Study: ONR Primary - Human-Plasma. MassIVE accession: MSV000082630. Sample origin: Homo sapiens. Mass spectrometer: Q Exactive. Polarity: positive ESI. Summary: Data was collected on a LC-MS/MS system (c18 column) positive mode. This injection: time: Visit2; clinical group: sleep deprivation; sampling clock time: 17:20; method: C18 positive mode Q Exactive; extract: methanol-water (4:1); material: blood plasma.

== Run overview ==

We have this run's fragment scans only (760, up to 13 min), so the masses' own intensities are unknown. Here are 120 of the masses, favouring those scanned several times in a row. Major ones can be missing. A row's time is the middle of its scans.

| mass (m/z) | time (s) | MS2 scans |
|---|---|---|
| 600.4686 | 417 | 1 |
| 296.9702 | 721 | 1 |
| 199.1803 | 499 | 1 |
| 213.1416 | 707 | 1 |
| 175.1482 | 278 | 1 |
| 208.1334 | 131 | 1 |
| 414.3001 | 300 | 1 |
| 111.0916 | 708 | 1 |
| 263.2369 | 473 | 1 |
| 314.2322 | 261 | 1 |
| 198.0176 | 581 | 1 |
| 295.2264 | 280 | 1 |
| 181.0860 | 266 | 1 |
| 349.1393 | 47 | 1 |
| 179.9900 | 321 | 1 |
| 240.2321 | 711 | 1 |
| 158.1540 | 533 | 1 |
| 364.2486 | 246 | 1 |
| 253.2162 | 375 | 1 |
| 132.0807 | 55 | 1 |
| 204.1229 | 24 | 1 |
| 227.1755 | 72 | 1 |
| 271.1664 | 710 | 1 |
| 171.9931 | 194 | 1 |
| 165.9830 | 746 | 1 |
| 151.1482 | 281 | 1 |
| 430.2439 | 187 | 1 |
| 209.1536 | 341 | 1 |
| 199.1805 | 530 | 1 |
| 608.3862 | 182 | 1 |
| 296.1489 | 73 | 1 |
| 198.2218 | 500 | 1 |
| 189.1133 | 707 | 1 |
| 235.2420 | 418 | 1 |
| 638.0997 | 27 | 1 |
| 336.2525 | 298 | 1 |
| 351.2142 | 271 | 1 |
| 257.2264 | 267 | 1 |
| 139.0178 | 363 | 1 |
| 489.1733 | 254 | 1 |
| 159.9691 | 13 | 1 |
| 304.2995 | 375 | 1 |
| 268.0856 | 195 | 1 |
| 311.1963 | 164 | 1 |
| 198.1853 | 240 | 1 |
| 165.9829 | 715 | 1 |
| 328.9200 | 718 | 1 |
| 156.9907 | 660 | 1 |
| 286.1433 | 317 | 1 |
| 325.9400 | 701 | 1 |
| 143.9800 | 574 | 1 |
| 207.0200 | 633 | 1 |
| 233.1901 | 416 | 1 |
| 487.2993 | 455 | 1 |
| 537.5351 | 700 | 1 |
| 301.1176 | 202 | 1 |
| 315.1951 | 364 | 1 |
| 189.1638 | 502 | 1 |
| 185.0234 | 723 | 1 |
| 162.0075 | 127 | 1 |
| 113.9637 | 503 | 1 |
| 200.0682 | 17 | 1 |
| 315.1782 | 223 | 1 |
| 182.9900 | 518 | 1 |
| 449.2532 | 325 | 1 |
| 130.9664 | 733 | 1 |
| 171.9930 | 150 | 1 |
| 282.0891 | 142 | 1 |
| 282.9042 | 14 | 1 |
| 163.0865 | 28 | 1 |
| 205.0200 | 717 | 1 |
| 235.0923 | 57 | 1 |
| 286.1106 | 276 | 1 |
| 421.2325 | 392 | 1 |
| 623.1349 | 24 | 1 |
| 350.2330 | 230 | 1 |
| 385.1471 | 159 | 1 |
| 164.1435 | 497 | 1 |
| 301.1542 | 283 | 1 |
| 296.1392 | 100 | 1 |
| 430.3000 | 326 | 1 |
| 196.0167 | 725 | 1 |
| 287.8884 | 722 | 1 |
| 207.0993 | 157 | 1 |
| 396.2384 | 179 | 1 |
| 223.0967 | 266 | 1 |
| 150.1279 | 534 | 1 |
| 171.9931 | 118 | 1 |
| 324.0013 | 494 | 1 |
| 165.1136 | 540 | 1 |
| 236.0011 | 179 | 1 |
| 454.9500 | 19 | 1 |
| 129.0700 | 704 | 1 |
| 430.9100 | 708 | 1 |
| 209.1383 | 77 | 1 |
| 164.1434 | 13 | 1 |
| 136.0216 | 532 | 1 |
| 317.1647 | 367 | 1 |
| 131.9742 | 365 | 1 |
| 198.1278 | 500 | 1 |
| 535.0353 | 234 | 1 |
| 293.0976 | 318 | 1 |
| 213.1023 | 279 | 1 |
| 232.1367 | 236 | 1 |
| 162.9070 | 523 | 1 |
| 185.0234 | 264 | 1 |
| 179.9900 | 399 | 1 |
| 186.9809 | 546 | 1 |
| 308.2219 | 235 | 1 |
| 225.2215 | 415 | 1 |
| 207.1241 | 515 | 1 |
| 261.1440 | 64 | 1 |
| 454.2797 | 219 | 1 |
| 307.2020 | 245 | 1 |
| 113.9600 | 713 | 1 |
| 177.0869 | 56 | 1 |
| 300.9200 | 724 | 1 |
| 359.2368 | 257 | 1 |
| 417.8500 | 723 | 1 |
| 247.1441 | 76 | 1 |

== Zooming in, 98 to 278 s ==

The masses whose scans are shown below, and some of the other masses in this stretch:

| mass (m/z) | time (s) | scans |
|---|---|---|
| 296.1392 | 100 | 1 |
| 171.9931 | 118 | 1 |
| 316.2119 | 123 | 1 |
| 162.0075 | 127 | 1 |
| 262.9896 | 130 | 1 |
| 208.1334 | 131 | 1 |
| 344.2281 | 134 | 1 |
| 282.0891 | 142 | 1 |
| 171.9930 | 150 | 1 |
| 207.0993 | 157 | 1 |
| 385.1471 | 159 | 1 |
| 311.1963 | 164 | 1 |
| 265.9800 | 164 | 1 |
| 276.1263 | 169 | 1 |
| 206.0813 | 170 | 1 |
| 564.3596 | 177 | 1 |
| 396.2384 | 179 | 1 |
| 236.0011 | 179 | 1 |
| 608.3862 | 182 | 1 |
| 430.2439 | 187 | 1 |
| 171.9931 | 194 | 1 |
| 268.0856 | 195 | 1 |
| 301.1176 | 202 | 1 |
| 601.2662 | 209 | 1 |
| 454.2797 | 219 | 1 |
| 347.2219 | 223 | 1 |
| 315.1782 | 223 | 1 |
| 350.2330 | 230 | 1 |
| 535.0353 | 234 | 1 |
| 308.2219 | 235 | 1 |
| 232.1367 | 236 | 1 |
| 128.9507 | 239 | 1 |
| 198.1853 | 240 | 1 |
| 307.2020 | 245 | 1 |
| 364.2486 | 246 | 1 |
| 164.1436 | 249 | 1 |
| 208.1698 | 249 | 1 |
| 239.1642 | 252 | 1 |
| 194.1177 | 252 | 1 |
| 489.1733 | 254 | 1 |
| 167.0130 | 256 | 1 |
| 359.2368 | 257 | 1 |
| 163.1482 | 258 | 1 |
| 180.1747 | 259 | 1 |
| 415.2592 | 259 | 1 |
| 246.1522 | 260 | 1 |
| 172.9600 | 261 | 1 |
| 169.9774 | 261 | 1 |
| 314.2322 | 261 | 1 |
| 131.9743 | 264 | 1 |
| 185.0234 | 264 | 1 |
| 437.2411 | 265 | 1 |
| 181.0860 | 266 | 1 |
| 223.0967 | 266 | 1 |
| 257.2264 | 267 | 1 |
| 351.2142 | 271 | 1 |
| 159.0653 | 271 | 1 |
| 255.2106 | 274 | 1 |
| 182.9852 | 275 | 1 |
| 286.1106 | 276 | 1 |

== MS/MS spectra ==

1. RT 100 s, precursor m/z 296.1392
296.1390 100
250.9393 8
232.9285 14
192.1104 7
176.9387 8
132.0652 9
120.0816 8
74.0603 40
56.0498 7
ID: Low-mass fragments fit 74.0603 C3H8NO+, 56.0498 C3H6N+. No confident formula. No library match.

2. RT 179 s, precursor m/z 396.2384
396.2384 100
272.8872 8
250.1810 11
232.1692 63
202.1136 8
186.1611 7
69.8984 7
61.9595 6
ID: Precursor loses C6H10O4 to 250.1810. Ranked ion formulas (unconfirmed): C21H34NO6+ 0.39. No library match.

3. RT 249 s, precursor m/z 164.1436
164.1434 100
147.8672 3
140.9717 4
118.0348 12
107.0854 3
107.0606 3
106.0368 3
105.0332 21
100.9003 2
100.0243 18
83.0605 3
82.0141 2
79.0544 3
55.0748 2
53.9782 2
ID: Ion formula probably C11H18N+. This ion alone may not settle the call.

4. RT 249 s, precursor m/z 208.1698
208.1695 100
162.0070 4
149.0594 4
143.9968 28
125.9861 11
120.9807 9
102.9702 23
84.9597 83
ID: Ion formula probably C13H22NO+. This scan alone may not settle the call. Some main peaks are unassigned, so the spectrum may be mixed.

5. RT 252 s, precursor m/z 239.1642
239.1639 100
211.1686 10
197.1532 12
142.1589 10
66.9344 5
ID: Ion formula probably C14H23O3+. Confidence 0.88.
Candidates for C14H22O3 [M+H]+, with the chance of each:
  6-oxododec-7-ynyl acetate, CCCCC#CC(=O)CCCCCOC(C)=O: 27%
  3,3-dimethylpent-4-enoyl 3,3-dimethylpent-4-enoate, C=CC(C)(C)CC(=O)OC(=O)CC(C)(C)C=C: 6%
  CC(=O)C12CCC(C1)C(C)(C)C1(C2)OCCO1: 4%
  none of these: 63%
Peaks:
  239.1639 precursor
  211.1686 C13H23O2+
  197.1532 C12H21O2+

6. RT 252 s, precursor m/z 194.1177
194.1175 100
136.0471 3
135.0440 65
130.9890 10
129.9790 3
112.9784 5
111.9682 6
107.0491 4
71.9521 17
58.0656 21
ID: C11H16NO2+; most likely C11H16NO2 as [M]+. No structure assigned. Confidence 0.81.
Candidates for C11H16NO2 [M]+, with the chance of each:
  (4-carboxyphenyl)methyl-trimethylazanium, C[N+](C)(C)Cc1ccc(C(=O)O)cc1: 48%
  (3-carboxyphenyl)methyl-trimethylazanium, C[N+](C)(C)Cc1cccc(C(=O)O)c1: 3%
  none of these: 49%
Peaks:
  194.1175 precursor
  135.0440 C8H7O2+
  107.0491 C7H7O+
  58.0656 C3H8N+

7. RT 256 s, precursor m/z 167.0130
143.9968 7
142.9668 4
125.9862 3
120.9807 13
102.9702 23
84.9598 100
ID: Likely inorganic or metal-containing ion. Confidence 0.80.

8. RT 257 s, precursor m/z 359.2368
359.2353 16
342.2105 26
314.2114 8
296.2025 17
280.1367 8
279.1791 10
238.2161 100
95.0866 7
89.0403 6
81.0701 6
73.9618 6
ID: Precursor loses NH3 to 342.2105. Low-mass fragments fit 81.0701 C6H9+. Ranked ion formulas (unconfirmed): C18H35N2O3S+ 0.47. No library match.

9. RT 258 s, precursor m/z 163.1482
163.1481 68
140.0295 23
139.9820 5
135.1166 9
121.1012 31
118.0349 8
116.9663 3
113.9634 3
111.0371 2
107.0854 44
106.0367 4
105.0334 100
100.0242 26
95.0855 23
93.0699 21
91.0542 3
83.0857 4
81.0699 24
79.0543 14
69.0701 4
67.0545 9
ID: Ion formula C12H19+; adduct and structure open. May be an in-source fragment. Confidence 0.99.
Peaks:
  163.1481 precursor
  135.1166 C10H15+
  121.1012 C9H13+
  107.0854 C8H11+
  95.0855 C7H11+
  93.0699 C7H9+
  81.0699 C6H9+
  79.0543 C6H7+
  67.0545 C5H7+

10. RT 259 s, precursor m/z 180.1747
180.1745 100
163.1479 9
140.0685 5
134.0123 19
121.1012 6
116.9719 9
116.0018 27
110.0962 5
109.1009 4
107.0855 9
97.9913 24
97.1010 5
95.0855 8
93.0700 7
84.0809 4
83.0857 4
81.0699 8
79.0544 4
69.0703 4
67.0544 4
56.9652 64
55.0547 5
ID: Ion formula C12H22N+; adduct and structure open. This ion alone may not settle the call. Some main peaks are unassigned, so the spectrum may be mixed.

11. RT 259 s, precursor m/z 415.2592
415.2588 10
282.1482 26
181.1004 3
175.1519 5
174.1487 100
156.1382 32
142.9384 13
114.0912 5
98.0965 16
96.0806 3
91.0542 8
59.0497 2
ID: Ion formula probably C24H35N2O4+. This scan alone may not settle the call. Confidence 0.69.
Peaks:
  415.2588 precursor
  282.1482 C18H20NO2+
  174.1487 C9H20NO2+
  156.1382 C9H18NO+
  114.0912 C6H12NO+
  98.0965 C6H12N+
  91.0542 C7H7+

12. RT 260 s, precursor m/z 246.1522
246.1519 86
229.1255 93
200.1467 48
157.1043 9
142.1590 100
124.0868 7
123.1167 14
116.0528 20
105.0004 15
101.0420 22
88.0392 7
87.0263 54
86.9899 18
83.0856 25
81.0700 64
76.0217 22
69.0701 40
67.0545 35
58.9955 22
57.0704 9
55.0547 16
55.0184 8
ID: [M+H]+ of C12H23NO2S, probably 2-octyl-1,3-thiazolidine-4-carboxylic acid, CCCCCCCCC1NC(C(=O)O)CS1. Confidence 0.70. Class: Carboxylic acids and derivatives.
Candidates for C12H23NO2S [M+H]+, with the chance of each:
  2-octyl-1,3-thiazolidine-4-carboxylic acid, CCCCCCCCC1NC(C(=O)O)CS1: 70%
  none of these: 30%
Peaks:
  246.1519 precursor
  229.1255 C12H21O2S+
  200.1467 C11H22NS+
  157.1043 C9H17S+
  142.1590 C9H20N+
  123.1167 C9H15+
  116.0528 C5H10NS+
  105.0004 C3H5O2S+
  101.0420 C5H9S+
  88.0392 C3H6NO2+
  87.0263 C4H7S+
  86.9899 C3H3OS+
  83.0856 C6H11+
  81.0700 C6H9+
  76.0217 C2H6NS+
  69.0701 C5H9+
  67.0545 C5H7+
  58.9955 C2H3S+
  57.0704 C4H9+ from *CCCC
  55.0547 C4H7+
  55.0184 C3H3O+

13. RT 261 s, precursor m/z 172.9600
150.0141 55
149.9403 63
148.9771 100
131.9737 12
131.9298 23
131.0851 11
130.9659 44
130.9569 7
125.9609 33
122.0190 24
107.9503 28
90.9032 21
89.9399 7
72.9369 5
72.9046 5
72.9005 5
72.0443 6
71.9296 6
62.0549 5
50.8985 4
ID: Likely inorganic or metal-containing ion. Confidence 0.80.

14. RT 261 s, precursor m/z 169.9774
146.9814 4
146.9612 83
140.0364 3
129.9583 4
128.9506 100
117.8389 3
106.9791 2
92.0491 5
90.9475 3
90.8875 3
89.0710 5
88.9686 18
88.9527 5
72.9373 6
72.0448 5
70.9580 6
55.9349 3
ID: Likely inorganic or metal-containing ion. Confidence 0.80.

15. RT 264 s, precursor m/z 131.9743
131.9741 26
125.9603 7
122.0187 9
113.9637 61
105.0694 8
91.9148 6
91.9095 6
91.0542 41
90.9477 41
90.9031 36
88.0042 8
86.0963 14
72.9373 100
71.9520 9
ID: Likely inorganic or metal-containing ion. Confidence 0.80.

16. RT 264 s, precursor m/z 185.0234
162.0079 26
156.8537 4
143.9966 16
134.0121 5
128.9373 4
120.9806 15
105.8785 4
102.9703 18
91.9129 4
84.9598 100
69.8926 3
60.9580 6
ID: Reads as calcium adduct ion (CaC5H9N2O3+). Confidence 0.93.

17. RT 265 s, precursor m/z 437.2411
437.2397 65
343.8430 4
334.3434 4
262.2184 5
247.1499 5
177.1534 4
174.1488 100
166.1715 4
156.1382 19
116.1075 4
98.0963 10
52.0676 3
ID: Ion formula probably C24H34N2NaO4+. This ion alone may not settle the call. Confidence 0.68.
Peaks:
  437.2397 precursor
  174.1488 C9H20NO2+
  156.1382 C9H18NO+
  116.1075 C6H14NO+
  98.0963 C6H12N+

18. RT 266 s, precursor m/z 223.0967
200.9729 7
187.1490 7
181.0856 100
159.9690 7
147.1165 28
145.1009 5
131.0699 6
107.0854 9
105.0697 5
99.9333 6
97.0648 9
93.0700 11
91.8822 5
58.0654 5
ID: C12H15O4+; most likely C12H14O4 as [M+H]+. No structure assigned. Confidence 0.79.
Peaks:
  181.0856 C10H13O3+
  145.1009 C11H13+
  131.0699 C6H11O3+
  107.0854 C8H11+
  105.0697 C8H9+
  97.0648 C6H9O+
  93.0700 C7H9+

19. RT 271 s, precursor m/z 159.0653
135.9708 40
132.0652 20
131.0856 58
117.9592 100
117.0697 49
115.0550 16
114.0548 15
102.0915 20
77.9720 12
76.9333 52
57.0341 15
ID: Likely inorganic or metal-containing ion. This scan alone may not settle the call. Confidence 0.78.

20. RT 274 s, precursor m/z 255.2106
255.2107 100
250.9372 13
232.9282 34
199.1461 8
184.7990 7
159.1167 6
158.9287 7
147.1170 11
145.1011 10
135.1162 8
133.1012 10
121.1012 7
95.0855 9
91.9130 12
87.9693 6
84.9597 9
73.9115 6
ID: Ion formula probably C19H27+. This scan alone may not settle the call.

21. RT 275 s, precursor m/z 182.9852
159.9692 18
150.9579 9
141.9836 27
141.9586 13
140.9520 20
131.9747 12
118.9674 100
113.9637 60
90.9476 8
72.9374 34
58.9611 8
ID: Likely inorganic or metal-containing ion. Confidence 0.80.

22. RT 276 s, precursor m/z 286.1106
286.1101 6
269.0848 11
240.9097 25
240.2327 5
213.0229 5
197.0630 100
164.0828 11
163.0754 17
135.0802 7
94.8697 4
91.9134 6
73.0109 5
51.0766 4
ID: Precursor loses NH3 to 269.0848. Ranked ion formulas (unconfirmed): C13H20NO4S+ 0.86. Assuming C13H20NO4S+: fragments: 269.0848 C13H17O4S+, 197.0630 C10H13O2S+, 163.0754 C10H11O2+, 135.0802 C9H11O+, 73.0109 C3H5S+. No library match.

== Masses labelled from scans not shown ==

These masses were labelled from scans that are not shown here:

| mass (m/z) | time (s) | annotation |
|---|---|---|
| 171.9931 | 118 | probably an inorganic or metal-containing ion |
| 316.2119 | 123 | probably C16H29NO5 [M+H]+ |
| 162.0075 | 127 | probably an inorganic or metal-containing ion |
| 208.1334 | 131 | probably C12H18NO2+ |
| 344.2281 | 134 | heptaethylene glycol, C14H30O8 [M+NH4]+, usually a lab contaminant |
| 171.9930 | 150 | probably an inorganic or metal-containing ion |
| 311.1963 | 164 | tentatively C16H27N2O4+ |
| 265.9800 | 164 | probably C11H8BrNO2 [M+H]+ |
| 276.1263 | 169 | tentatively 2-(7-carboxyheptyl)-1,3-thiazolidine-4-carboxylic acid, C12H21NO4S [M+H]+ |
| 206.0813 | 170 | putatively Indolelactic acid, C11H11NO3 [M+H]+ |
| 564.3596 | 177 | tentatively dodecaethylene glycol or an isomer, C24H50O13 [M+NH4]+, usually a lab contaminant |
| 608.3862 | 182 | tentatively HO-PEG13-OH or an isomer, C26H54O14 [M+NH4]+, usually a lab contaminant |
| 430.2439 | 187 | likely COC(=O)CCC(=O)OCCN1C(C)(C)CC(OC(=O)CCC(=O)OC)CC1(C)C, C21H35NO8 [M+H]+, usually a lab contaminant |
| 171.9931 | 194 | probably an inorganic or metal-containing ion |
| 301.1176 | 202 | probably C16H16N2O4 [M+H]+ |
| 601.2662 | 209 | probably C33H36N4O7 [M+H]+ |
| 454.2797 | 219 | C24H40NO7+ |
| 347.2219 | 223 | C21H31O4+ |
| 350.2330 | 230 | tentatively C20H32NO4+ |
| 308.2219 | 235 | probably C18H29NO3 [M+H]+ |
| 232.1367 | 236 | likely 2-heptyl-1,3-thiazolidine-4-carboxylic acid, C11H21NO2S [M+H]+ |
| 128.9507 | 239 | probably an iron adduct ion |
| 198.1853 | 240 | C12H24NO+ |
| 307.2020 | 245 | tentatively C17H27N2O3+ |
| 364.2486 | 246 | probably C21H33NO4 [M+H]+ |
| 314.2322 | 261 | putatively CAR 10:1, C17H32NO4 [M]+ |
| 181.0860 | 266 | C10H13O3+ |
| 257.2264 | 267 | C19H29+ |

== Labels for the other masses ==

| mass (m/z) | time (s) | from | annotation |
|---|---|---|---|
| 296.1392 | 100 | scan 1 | unknown |
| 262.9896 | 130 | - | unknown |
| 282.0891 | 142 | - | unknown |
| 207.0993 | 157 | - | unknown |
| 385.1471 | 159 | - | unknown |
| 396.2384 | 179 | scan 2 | unknown |
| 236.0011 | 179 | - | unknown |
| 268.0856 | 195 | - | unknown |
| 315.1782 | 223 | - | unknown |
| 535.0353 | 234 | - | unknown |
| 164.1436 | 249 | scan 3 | tentatively C11H18N+ |
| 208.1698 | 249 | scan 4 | tentatively C13H22NO+ (the spectrum may be mixed) |
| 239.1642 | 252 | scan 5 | tentatively C14H23O3+ |
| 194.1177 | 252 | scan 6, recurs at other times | probably C11H16NO2 [M]+ (perhaps background, or a peak's tail) |
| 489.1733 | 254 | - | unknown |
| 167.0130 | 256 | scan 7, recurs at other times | probably an inorganic or metal-containing ion (perhaps background, or a peak's tail) |
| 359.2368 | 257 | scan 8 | unknown |
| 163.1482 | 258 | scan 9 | C12H19+ |
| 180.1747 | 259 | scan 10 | probably C12H22N+ (the spectrum may be mixed) |
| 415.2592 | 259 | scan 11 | tentatively C24H35N2O4+ |
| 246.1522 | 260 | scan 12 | likely 2-octyl-1,3-thiazolidine-4-carboxylic acid, C12H23NO2S [M+H]+ |
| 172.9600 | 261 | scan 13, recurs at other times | probably an inorganic or metal-containing ion (perhaps background, or a peak's tail) |
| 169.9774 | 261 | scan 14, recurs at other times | probably an inorganic or metal-containing ion (perhaps background, or a peak's tail) |
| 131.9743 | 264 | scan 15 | probably an inorganic or metal-containing ion |
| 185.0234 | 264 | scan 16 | probably a calcium adduct ion |
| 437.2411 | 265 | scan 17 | tentatively C24H34N2NaO4+ |
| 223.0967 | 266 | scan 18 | probably C12H14O4 [M+H]+ |
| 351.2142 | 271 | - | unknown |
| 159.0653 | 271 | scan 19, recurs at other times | probably an inorganic or metal-containing ion (perhaps background, or a peak's tail) |
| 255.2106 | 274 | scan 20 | tentatively C19H27+ |
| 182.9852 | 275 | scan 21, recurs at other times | probably an inorganic or metal-containing ion (perhaps background, or a peak's tail) |
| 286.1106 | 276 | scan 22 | unknown |